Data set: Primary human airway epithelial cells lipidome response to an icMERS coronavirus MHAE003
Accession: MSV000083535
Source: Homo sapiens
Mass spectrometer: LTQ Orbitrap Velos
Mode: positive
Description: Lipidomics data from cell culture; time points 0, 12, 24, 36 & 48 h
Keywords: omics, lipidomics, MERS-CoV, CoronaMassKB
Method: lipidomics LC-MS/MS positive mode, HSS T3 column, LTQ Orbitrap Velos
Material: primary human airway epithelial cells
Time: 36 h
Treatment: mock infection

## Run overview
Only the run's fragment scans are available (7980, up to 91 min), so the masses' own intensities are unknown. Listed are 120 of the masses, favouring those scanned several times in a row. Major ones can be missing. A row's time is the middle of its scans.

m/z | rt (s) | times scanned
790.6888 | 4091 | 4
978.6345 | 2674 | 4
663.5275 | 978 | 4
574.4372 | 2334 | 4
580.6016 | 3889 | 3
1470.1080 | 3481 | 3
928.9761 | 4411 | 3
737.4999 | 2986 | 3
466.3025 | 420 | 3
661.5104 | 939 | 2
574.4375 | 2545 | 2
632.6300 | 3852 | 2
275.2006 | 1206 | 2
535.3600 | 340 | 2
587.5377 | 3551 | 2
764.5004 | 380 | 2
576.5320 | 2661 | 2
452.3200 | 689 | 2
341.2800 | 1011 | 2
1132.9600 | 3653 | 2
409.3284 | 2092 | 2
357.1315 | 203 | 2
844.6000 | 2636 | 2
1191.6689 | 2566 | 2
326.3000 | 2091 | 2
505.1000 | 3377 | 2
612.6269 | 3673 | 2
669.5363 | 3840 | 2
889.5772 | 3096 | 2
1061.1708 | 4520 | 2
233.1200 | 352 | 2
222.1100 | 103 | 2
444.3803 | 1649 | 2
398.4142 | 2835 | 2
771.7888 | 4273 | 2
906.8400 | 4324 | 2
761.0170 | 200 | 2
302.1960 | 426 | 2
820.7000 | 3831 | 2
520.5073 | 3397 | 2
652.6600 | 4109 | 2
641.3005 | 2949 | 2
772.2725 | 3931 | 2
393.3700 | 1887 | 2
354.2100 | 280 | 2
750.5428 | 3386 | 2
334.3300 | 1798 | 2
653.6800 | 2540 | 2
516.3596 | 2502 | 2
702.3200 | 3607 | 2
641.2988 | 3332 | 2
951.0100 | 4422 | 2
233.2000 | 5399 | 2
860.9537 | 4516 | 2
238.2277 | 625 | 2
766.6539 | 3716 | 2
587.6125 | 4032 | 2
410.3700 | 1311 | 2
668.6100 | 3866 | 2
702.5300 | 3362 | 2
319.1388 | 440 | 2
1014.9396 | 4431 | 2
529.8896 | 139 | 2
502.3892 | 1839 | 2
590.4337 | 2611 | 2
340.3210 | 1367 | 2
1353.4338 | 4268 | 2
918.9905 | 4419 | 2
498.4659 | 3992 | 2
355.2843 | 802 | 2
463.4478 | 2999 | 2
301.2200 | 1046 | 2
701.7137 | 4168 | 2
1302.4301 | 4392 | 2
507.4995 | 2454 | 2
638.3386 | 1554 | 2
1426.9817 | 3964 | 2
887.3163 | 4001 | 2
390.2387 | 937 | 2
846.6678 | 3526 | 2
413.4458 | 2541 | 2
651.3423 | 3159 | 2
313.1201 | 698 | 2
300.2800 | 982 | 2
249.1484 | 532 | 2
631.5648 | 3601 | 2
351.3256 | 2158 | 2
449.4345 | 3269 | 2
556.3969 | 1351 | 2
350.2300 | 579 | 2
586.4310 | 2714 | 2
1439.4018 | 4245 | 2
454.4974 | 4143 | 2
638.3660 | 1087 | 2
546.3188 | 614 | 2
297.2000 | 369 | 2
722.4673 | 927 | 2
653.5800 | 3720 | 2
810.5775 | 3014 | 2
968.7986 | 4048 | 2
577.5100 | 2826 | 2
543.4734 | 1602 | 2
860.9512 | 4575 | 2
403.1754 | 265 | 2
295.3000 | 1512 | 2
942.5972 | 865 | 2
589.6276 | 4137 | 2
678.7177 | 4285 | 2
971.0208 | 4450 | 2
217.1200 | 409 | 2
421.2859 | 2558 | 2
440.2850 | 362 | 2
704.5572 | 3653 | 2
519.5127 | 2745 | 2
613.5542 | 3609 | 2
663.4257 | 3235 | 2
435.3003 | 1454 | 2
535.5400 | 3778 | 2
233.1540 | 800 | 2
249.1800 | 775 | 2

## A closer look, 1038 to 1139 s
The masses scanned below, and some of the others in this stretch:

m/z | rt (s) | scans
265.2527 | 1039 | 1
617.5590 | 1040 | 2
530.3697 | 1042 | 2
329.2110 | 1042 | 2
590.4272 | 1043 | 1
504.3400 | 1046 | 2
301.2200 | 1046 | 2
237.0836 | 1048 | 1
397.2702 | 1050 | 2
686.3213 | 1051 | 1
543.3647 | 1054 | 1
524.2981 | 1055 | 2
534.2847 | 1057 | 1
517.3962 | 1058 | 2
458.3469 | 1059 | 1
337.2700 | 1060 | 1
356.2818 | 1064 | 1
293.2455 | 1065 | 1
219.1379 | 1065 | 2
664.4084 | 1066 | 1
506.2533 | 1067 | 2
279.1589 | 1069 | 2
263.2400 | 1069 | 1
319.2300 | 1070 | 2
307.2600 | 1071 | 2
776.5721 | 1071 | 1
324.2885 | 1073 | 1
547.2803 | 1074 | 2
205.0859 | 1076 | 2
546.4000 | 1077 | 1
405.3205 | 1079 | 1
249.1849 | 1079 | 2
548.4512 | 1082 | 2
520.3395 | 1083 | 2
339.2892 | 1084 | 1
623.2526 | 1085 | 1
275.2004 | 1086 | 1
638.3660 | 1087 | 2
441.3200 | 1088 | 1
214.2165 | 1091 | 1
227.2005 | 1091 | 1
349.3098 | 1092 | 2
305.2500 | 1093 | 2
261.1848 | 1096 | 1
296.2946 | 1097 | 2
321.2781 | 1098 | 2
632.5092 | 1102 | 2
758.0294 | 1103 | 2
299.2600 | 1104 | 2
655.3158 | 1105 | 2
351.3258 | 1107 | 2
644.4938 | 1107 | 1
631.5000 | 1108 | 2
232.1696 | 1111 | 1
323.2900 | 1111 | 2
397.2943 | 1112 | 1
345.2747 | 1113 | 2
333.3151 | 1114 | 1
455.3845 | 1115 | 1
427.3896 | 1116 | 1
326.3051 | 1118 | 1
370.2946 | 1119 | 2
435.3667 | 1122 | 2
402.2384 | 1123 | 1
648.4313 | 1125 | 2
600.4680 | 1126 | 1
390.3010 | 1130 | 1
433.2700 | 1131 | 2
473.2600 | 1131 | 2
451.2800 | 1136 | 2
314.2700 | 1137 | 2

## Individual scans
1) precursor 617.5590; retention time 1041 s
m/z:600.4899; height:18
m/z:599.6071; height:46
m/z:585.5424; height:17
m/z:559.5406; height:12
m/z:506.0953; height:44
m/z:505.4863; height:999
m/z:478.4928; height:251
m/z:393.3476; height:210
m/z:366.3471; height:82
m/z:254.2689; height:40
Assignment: Likely inorganic or metal-containing ion. A better scan would help confirm this. Estimated probability 0.78.

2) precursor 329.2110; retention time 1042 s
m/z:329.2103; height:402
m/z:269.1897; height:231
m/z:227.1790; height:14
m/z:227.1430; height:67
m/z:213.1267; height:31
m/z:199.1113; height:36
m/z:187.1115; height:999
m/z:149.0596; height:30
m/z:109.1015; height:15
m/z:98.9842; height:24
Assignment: Ion formula C21H29O3+; adduct and structure open. Estimated probability 1.00. Likely class: Prenol lipids.
Annotated peaks: 329.2103 = C21H29O3+ (precursor); 269.1897 = C19H25O+ (C2H4O2 lost); 227.1430 = C16H19O+; 187.1115 = C13H15O+

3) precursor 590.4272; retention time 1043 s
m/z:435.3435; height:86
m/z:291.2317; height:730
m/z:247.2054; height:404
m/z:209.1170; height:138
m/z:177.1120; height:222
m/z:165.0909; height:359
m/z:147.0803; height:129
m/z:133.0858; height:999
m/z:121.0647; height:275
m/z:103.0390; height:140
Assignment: [M+NH4]+ of C31H56O9; a weak lead is CCCCCCCCCc1ccc(OCCOCCOCCOCCOCCOCCOCCOCCO)cc1 or something close to it. Estimated probability 0.52.
Structure candidates for C31H56O9 [M+NH4]+, most likely first: CCCCCCCCCc1ccc(OCCOCCOCCOCCOCCOCCOCCOCCO)cc1, p=0.32; CCCCCCC(C)(C)c1ccc(OCCOCCOCCOCCOCCOCCOCCOCCO)cc1, p=0.06; CCC(C)CCC(CC)c1ccc(OCCOCCOCCOCCOCCOCCOCCOCCO)cc1, p=0.04; CCCCC(CCCC)c1ccc(OCCOCCOCCOCCOCCOCCOCCOCCO)cc1, p=0.04; CCCCCC(C)(CC)c1ccc(OCCOCCOCCOCCOCCOCCOCCOCCO)cc1, p=0.03; something else, p=0.51
Annotated peaks: 291.2317 = C19H31O2+; 247.2054 = C17H27O+; 209.1170 = C12H17O3+; 165.0909 = C10H13O2+; 147.0803 = C10H11O+; 121.0647 = C8H9O+; 103.0390 = C4H7O3+

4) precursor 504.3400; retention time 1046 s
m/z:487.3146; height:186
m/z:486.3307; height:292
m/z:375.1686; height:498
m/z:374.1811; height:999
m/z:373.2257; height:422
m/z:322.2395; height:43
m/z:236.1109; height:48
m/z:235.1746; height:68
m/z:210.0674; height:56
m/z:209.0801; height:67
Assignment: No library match. No formula scored well. Neutral losses: NH3 to 487.3146, H2O to 486.3307.

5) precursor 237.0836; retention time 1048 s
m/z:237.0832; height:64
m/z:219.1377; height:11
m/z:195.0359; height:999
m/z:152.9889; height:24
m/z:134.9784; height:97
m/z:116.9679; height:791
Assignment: Likely inorganic or metal-containing ion. Estimated probability 0.93.

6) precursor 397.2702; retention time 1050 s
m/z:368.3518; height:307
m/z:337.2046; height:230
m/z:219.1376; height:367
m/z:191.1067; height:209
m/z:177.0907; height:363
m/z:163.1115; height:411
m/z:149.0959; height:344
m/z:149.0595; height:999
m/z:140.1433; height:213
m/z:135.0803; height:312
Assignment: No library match. No formula scored well. Small ions: 140.1433 C9H18N+.

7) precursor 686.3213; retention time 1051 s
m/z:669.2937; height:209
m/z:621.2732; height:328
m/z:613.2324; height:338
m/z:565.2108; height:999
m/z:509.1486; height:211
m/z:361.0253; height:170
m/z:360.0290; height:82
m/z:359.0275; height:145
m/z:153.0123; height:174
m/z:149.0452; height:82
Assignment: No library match. No formula scored well. Neutral losses: NH3 to 669.2937.

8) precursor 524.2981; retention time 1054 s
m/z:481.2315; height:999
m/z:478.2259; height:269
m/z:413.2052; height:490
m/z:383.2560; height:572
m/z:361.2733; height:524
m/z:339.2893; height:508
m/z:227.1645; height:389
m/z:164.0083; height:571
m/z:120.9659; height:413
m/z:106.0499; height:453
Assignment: Tentative composition C24H47NO9P+. A better scan would help confirm this.

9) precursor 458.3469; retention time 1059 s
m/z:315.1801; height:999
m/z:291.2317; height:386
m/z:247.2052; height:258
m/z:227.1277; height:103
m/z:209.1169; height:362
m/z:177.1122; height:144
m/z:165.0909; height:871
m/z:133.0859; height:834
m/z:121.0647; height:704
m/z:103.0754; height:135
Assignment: Likely formula C25H44O6 ([M+NH4]+, ion C25H48NO6+). Estimated probability 0.99.
Structure candidates for C25H44O6 [M+NH4]+, most likely first: CCCCCCC(C)(C)c1ccc(OCCOCCOCCOCCOCCO)cc1, p=0.43; CCCCCCCCCc1ccc(OCCOCCOCCOCCOCCO)cc1, p=0.11; CCCCCC(C)(CC)c1ccc(OCCOCCOCCOCCOCCO)cc1, p=0.04; CCC(C)CCC(CC)c1ccc(OCCOCCOCCOCCOCCO)cc1, p=0.04; something else, p=0.38
Annotated peaks: 315.1801 = C16H27O6+; 247.2052 = C17H27O+; 227.1277 = C12H19O4+; 209.1169 = C12H17O3+; 165.0909 = C10H13O2+; 121.0647 = C8H9O+; 103.0754 = C5H11O2+

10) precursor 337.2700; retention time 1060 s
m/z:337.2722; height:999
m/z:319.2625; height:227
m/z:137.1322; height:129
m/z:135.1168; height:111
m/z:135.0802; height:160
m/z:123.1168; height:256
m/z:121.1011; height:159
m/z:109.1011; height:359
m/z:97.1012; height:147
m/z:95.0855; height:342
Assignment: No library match. Candidate ion formulas, none certain: C19H38NaO3+, score 0.12. Small ions: 137.1322 C10H17+, 135.1168 C10H15+, 123.1168 C9H15+, 121.1011 C9H13+, 109.1011 C8H13+, 97.1012 C7H13+, 95.0855 C7H11+.

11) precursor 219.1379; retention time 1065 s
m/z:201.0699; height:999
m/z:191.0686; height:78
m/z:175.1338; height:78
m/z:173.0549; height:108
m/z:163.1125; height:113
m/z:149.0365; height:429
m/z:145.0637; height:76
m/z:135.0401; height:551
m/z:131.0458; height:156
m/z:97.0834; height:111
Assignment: Ion formula C14H19O2+; adduct and structure open. A better scan would help confirm this. Much of the strong signal is not assigned to this ion.

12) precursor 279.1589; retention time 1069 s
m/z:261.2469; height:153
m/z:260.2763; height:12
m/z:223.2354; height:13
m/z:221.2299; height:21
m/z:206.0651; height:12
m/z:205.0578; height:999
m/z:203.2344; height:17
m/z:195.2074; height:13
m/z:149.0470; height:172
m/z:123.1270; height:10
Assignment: Ion formula C16H23O4+; adduct and structure open. A better scan would help confirm this. Much of the strong signal is not assigned to this ion.

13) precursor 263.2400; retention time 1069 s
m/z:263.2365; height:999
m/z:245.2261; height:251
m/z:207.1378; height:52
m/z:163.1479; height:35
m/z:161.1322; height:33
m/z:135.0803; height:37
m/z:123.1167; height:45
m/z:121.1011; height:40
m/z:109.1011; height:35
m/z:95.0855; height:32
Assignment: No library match. No formula scored well.

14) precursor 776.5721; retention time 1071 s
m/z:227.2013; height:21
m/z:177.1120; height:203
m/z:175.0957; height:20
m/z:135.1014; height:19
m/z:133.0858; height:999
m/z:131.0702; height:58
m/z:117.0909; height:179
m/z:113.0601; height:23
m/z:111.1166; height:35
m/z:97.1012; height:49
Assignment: [M+NH4]+ of C38H78O14; a weak lead is CCCCCCCCCCCCOCCOCCOCCOCCOCCOCCOCCOCCOCCOCCOCCOCCOCCO or something close to it. Estimated probability 0.57. Likely class: Organooxygen compounds.
Annotated peaks: 177.1120 = C8H17O4+; 133.0858 = C6H13O3+; 131.0702 = C6H11O3+; 117.0909 = C6H13O2+; 97.1012 = C7H13+

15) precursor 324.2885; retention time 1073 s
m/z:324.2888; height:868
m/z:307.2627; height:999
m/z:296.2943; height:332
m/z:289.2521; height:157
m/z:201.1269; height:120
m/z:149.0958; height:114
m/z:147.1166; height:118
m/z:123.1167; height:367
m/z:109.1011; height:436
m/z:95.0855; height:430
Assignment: Ion formula C20H38NO2+; adduct and structure open. Estimated probability 1.00.
Annotated peaks: 324.2888 = C20H38NO2+ (precursor); 307.2627 = C20H35O2+ (NH3 lost); 296.2943 = C19H38NO+ (CO lost); 289.2521 = C20H33O+ (H2O + NH3 lost); 149.0958 = C10H13O+; 147.1166 = C11H15+; 123.1167 = C9H15+; 109.1011 = C8H13+; 95.0855 = C7H11+

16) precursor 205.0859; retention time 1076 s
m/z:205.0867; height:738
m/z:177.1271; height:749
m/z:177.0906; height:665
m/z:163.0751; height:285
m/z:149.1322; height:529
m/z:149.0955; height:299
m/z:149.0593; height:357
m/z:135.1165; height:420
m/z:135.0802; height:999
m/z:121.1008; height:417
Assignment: Tentative composition C12H13O3+. Estimated probability 0.71.
Annotated peaks: 205.0867 = C12H13O3+ (precursor); 177.0906 = C11H13O2+ (CO lost); 163.0751 = C10H11O2+ (C2H2O lost); 149.0955 = C10H13O+ (C2O2 lost); 149.0593 = C9H9O2+ (C3H4O lost); 135.0802 = C9H11O+ (C3H2O2 lost); 121.1008 = C9H13+ (C3O3 lost)

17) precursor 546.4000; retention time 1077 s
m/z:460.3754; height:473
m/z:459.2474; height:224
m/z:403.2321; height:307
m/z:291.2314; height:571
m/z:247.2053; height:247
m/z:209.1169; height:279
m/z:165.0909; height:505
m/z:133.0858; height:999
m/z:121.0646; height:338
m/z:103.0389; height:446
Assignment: Likely formula C29H52O8 ([M+NH4]+, ion C29H56NO8+). Estimated probability 0.86.
Structure candidates for C29H52O8 [M+NH4]+, most likely first: CCCCCCCCCc1ccc(OCCOCCOCCOCCOCCOCCOCCO)cc1, p=0.20; CCCCCCC(C)(C)c1ccc(OCCOCCOCCOCCOCCOCCOCCO)cc1, p=0.07; something else, p=0.73
Annotated peaks: 403.2321 = C20H35O8+; 291.2314 = C19H31O2+; 247.2053 = C17H27O+; 209.1169 = C12H17O3+; 165.0909 = C10H13O2+; 121.0646 = C8H9O+; 103.0389 = C4H7O3+

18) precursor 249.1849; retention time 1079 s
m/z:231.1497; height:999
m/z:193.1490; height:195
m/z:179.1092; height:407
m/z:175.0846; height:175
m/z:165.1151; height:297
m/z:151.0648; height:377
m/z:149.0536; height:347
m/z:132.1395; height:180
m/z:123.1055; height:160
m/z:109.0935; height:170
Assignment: Tentative composition C16H25O2+. A better scan would help confirm this. Much of the strong signal is not assigned to this ion.

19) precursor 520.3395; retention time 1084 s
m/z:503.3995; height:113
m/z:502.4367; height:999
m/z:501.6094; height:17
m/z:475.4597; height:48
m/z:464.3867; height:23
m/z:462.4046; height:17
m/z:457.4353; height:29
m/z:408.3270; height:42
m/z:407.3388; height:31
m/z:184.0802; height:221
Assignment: Ion formula C26H51NO7P+; adduct and structure open. A better scan would help confirm this. Much of the strong signal is not assigned to this ion.

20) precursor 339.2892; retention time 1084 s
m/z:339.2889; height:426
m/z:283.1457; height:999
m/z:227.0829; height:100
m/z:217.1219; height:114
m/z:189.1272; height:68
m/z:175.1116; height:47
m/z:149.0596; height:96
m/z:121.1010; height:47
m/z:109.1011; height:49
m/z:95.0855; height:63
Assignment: Tentative composition C21H39O3+. Much of the strong signal is not assigned to this ion.

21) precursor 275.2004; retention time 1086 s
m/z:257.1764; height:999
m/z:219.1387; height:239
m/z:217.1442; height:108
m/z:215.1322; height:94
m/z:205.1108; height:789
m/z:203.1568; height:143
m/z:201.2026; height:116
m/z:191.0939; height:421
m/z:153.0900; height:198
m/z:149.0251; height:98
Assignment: Tentative composition C18H27O2+. A better scan would help confirm this. Much of the strong signal is not assigned to this ion.

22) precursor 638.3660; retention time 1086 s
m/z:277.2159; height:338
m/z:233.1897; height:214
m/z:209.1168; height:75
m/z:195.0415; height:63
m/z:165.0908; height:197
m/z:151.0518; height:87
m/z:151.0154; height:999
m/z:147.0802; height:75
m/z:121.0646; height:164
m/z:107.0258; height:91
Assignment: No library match. Candidate ion formulas, none certain: C30H57NO11P+, score 0.36.

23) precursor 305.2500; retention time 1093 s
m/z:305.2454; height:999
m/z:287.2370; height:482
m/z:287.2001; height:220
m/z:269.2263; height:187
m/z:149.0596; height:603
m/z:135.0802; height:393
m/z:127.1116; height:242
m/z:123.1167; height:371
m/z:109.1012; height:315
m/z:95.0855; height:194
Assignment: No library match. No formula scored well. Small ions: 95.0855 C7H11+.

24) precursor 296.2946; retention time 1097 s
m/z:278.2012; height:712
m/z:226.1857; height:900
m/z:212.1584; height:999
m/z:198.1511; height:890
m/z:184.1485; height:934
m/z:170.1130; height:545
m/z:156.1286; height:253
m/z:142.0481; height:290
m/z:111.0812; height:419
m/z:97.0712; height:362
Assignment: Ion formula C19H38NO+; adduct and structure open. A better scan would help confirm this. Much of the strong signal is not assigned to this ion.

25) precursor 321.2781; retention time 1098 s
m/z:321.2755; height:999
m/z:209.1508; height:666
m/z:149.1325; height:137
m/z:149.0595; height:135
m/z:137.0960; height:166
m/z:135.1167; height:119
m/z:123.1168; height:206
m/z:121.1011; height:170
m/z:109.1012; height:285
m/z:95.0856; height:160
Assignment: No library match. No formula scored well. Small ions: 149.1325 C11H17+, 135.1167 C10H15+, 123.1168 C9H15+, 121.1011 C9H13+, 109.1012 C8H13+, 95.0856 C7H11+.

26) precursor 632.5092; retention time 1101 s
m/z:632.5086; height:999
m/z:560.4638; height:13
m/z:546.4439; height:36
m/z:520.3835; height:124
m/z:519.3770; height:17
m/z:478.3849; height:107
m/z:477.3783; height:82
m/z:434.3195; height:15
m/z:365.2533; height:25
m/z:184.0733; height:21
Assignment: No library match. Candidate ion formulas, none certain: C35H70NO8+, score 0.67. Assuming C35H70NO8+: assigned product ions: 520.3835 C27H54NO8+, 477.3783 C26H53O7+, 365.2533 C18H37O7+.

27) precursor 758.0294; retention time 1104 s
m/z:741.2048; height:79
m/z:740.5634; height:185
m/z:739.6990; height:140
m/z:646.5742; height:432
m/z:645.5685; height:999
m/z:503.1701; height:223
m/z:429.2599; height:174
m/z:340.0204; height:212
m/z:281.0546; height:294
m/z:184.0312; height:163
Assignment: Likely siloxane background ion. A better scan would help confirm this. Estimated probability 0.93.

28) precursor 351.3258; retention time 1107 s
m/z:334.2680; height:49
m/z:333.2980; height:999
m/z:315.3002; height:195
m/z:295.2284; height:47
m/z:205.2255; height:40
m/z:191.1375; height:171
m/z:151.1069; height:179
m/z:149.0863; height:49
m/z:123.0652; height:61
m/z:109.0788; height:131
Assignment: Tentative composition C23H43O2+. A better scan would help confirm this. Much of the strong signal is not assigned to this ion.

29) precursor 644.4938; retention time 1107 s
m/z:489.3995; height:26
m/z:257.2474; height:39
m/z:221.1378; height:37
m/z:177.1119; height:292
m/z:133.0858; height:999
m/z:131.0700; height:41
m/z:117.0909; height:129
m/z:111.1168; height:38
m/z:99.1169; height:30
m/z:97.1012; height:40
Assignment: [M+NH4]+ of C32H66O11; a weak lead is CCCCCCCCCCCCOCCOCCOCCOCCOCCOCCOCCOCCOCCOCCO or something close to it. Estimated probability 0.70.
Annotated peaks: 177.1119 = C8H17O4+; 133.0858 = C6H13O3+; 131.0700 = C6H11O3+; 117.0909 = C6H13O2+; 97.1012 = C7H13+

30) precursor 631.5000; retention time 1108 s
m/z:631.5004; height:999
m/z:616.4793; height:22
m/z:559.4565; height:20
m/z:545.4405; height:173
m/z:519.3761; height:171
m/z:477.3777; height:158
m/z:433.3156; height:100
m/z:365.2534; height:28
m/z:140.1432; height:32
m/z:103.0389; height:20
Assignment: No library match. Candidate ion formulas, none certain: C33H67N4O7+, score 0.10. Small ions: 140.1432 C9H18N+, 103.0389 C4H7O3+.

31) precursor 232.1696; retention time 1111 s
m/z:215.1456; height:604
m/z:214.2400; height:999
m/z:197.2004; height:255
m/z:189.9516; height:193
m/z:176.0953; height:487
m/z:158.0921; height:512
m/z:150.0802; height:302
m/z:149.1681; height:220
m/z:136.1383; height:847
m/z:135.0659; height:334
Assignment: Tentative composition C15H22NO+. Much of the strong signal is not assigned to this ion.

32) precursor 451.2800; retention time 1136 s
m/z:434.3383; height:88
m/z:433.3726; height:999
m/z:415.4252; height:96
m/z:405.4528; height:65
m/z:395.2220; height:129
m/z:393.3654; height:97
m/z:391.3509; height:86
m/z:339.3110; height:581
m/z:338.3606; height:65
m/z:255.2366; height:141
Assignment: Tentative composition C22H44O7P+. A better scan would help confirm this.

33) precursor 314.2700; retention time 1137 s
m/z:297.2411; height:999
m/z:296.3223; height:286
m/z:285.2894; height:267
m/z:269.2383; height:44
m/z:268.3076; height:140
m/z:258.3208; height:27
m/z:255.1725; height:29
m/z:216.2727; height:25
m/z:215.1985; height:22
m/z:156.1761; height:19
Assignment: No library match. Candidate ion formulas, none certain: C18H36NO3+, score 0.33.

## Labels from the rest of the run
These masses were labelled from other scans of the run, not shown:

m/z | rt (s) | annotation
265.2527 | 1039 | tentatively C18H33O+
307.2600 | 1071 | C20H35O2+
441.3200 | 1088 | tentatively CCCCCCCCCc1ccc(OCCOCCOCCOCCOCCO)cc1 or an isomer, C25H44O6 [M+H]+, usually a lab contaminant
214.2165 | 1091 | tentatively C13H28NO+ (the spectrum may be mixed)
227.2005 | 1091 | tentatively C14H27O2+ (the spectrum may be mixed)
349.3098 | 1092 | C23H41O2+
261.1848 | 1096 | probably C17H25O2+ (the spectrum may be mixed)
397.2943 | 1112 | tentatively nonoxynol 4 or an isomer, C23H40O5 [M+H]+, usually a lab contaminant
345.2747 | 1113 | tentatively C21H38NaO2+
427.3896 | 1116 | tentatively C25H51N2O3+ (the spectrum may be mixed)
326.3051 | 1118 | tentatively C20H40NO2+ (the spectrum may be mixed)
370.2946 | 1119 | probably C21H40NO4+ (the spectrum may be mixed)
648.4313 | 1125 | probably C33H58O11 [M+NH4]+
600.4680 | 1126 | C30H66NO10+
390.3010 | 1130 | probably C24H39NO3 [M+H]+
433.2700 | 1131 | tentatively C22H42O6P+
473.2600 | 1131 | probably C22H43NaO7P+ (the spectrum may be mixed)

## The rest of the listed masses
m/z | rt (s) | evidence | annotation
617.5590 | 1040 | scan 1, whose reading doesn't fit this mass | unlabelled
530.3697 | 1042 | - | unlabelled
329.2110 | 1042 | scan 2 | C21H29O3+
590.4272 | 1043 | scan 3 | tentatively CCCCCCCCCc1ccc(OCCOCCOCCOCCOCCOCCOCCOCCO)cc1 or an isomer, C31H56O9 [M+NH4]+, usually a lab contaminant
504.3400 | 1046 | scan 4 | unlabelled
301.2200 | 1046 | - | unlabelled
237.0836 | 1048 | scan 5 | probably an inorganic or metal-containing ion
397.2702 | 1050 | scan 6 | unlabelled
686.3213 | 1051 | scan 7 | unlabelled
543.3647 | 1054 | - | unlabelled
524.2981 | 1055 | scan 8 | tentatively C24H47NO9P+
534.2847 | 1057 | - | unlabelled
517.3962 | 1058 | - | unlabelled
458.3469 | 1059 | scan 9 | probably C25H44O6 [M+NH4]+
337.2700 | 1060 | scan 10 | unlabelled
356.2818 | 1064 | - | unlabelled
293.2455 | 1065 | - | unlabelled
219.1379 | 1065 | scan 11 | probably C14H19O2+ (the spectrum may be mixed)
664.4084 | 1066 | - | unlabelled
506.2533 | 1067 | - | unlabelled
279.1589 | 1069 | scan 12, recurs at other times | probably C16H23O4+ (the spectrum may be mixed) (perhaps background, or a peak's tail)
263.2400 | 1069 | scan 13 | unlabelled
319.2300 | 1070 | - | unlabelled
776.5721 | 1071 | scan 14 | tentatively CCCCCCCCCCCCOCCOCCOCCOCCOCCOCCOCCOCCOCCOCCOCCOCCOCCO or an isomer, C38H78O14 [M+NH4]+, usually a lab contaminant
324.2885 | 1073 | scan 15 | C20H38NO2+
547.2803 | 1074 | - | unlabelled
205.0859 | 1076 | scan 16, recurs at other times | tentatively C12H13O3+ (perhaps background, or a peak's tail)
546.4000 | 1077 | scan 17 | probably C29H52O8 [M+NH4]+
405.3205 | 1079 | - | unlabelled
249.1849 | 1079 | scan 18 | tentatively C16H25O2+ (the spectrum may be mixed)
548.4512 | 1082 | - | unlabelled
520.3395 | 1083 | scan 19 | probably C26H51NO7P+ (the spectrum may be mixed)
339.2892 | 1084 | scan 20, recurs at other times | tentatively C21H39O3+ (the spectrum may be mixed) (perhaps background, or a peak's tail)
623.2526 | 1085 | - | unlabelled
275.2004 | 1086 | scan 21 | tentatively C18H27O2+ (the spectrum may be mixed)
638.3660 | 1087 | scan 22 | unlabelled
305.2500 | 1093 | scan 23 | unlabelled
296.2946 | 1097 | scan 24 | probably C19H38NO+ (the spectrum may be mixed)
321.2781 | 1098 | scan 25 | unlabelled
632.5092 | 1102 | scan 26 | unlabelled
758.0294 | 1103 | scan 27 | probably a siloxane background ion
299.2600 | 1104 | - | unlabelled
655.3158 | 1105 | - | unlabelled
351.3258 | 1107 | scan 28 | tentatively C23H43O2+ (the spectrum may be mixed)
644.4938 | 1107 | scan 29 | tentatively CCCCCCCCCCCCOCCOCCOCCOCCOCCOCCOCCOCCOCCOCCO or an isomer, C32H66O11 [M+NH4]+, usually a lab contaminant
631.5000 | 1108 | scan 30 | unlabelled
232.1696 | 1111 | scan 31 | tentatively C15H22NO+ (the spectrum may be mixed)
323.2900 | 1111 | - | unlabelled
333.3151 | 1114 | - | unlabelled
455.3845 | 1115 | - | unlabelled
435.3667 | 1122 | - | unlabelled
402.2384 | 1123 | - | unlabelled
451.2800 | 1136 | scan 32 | tentatively C22H44O7P+
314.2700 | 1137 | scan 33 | unlabelled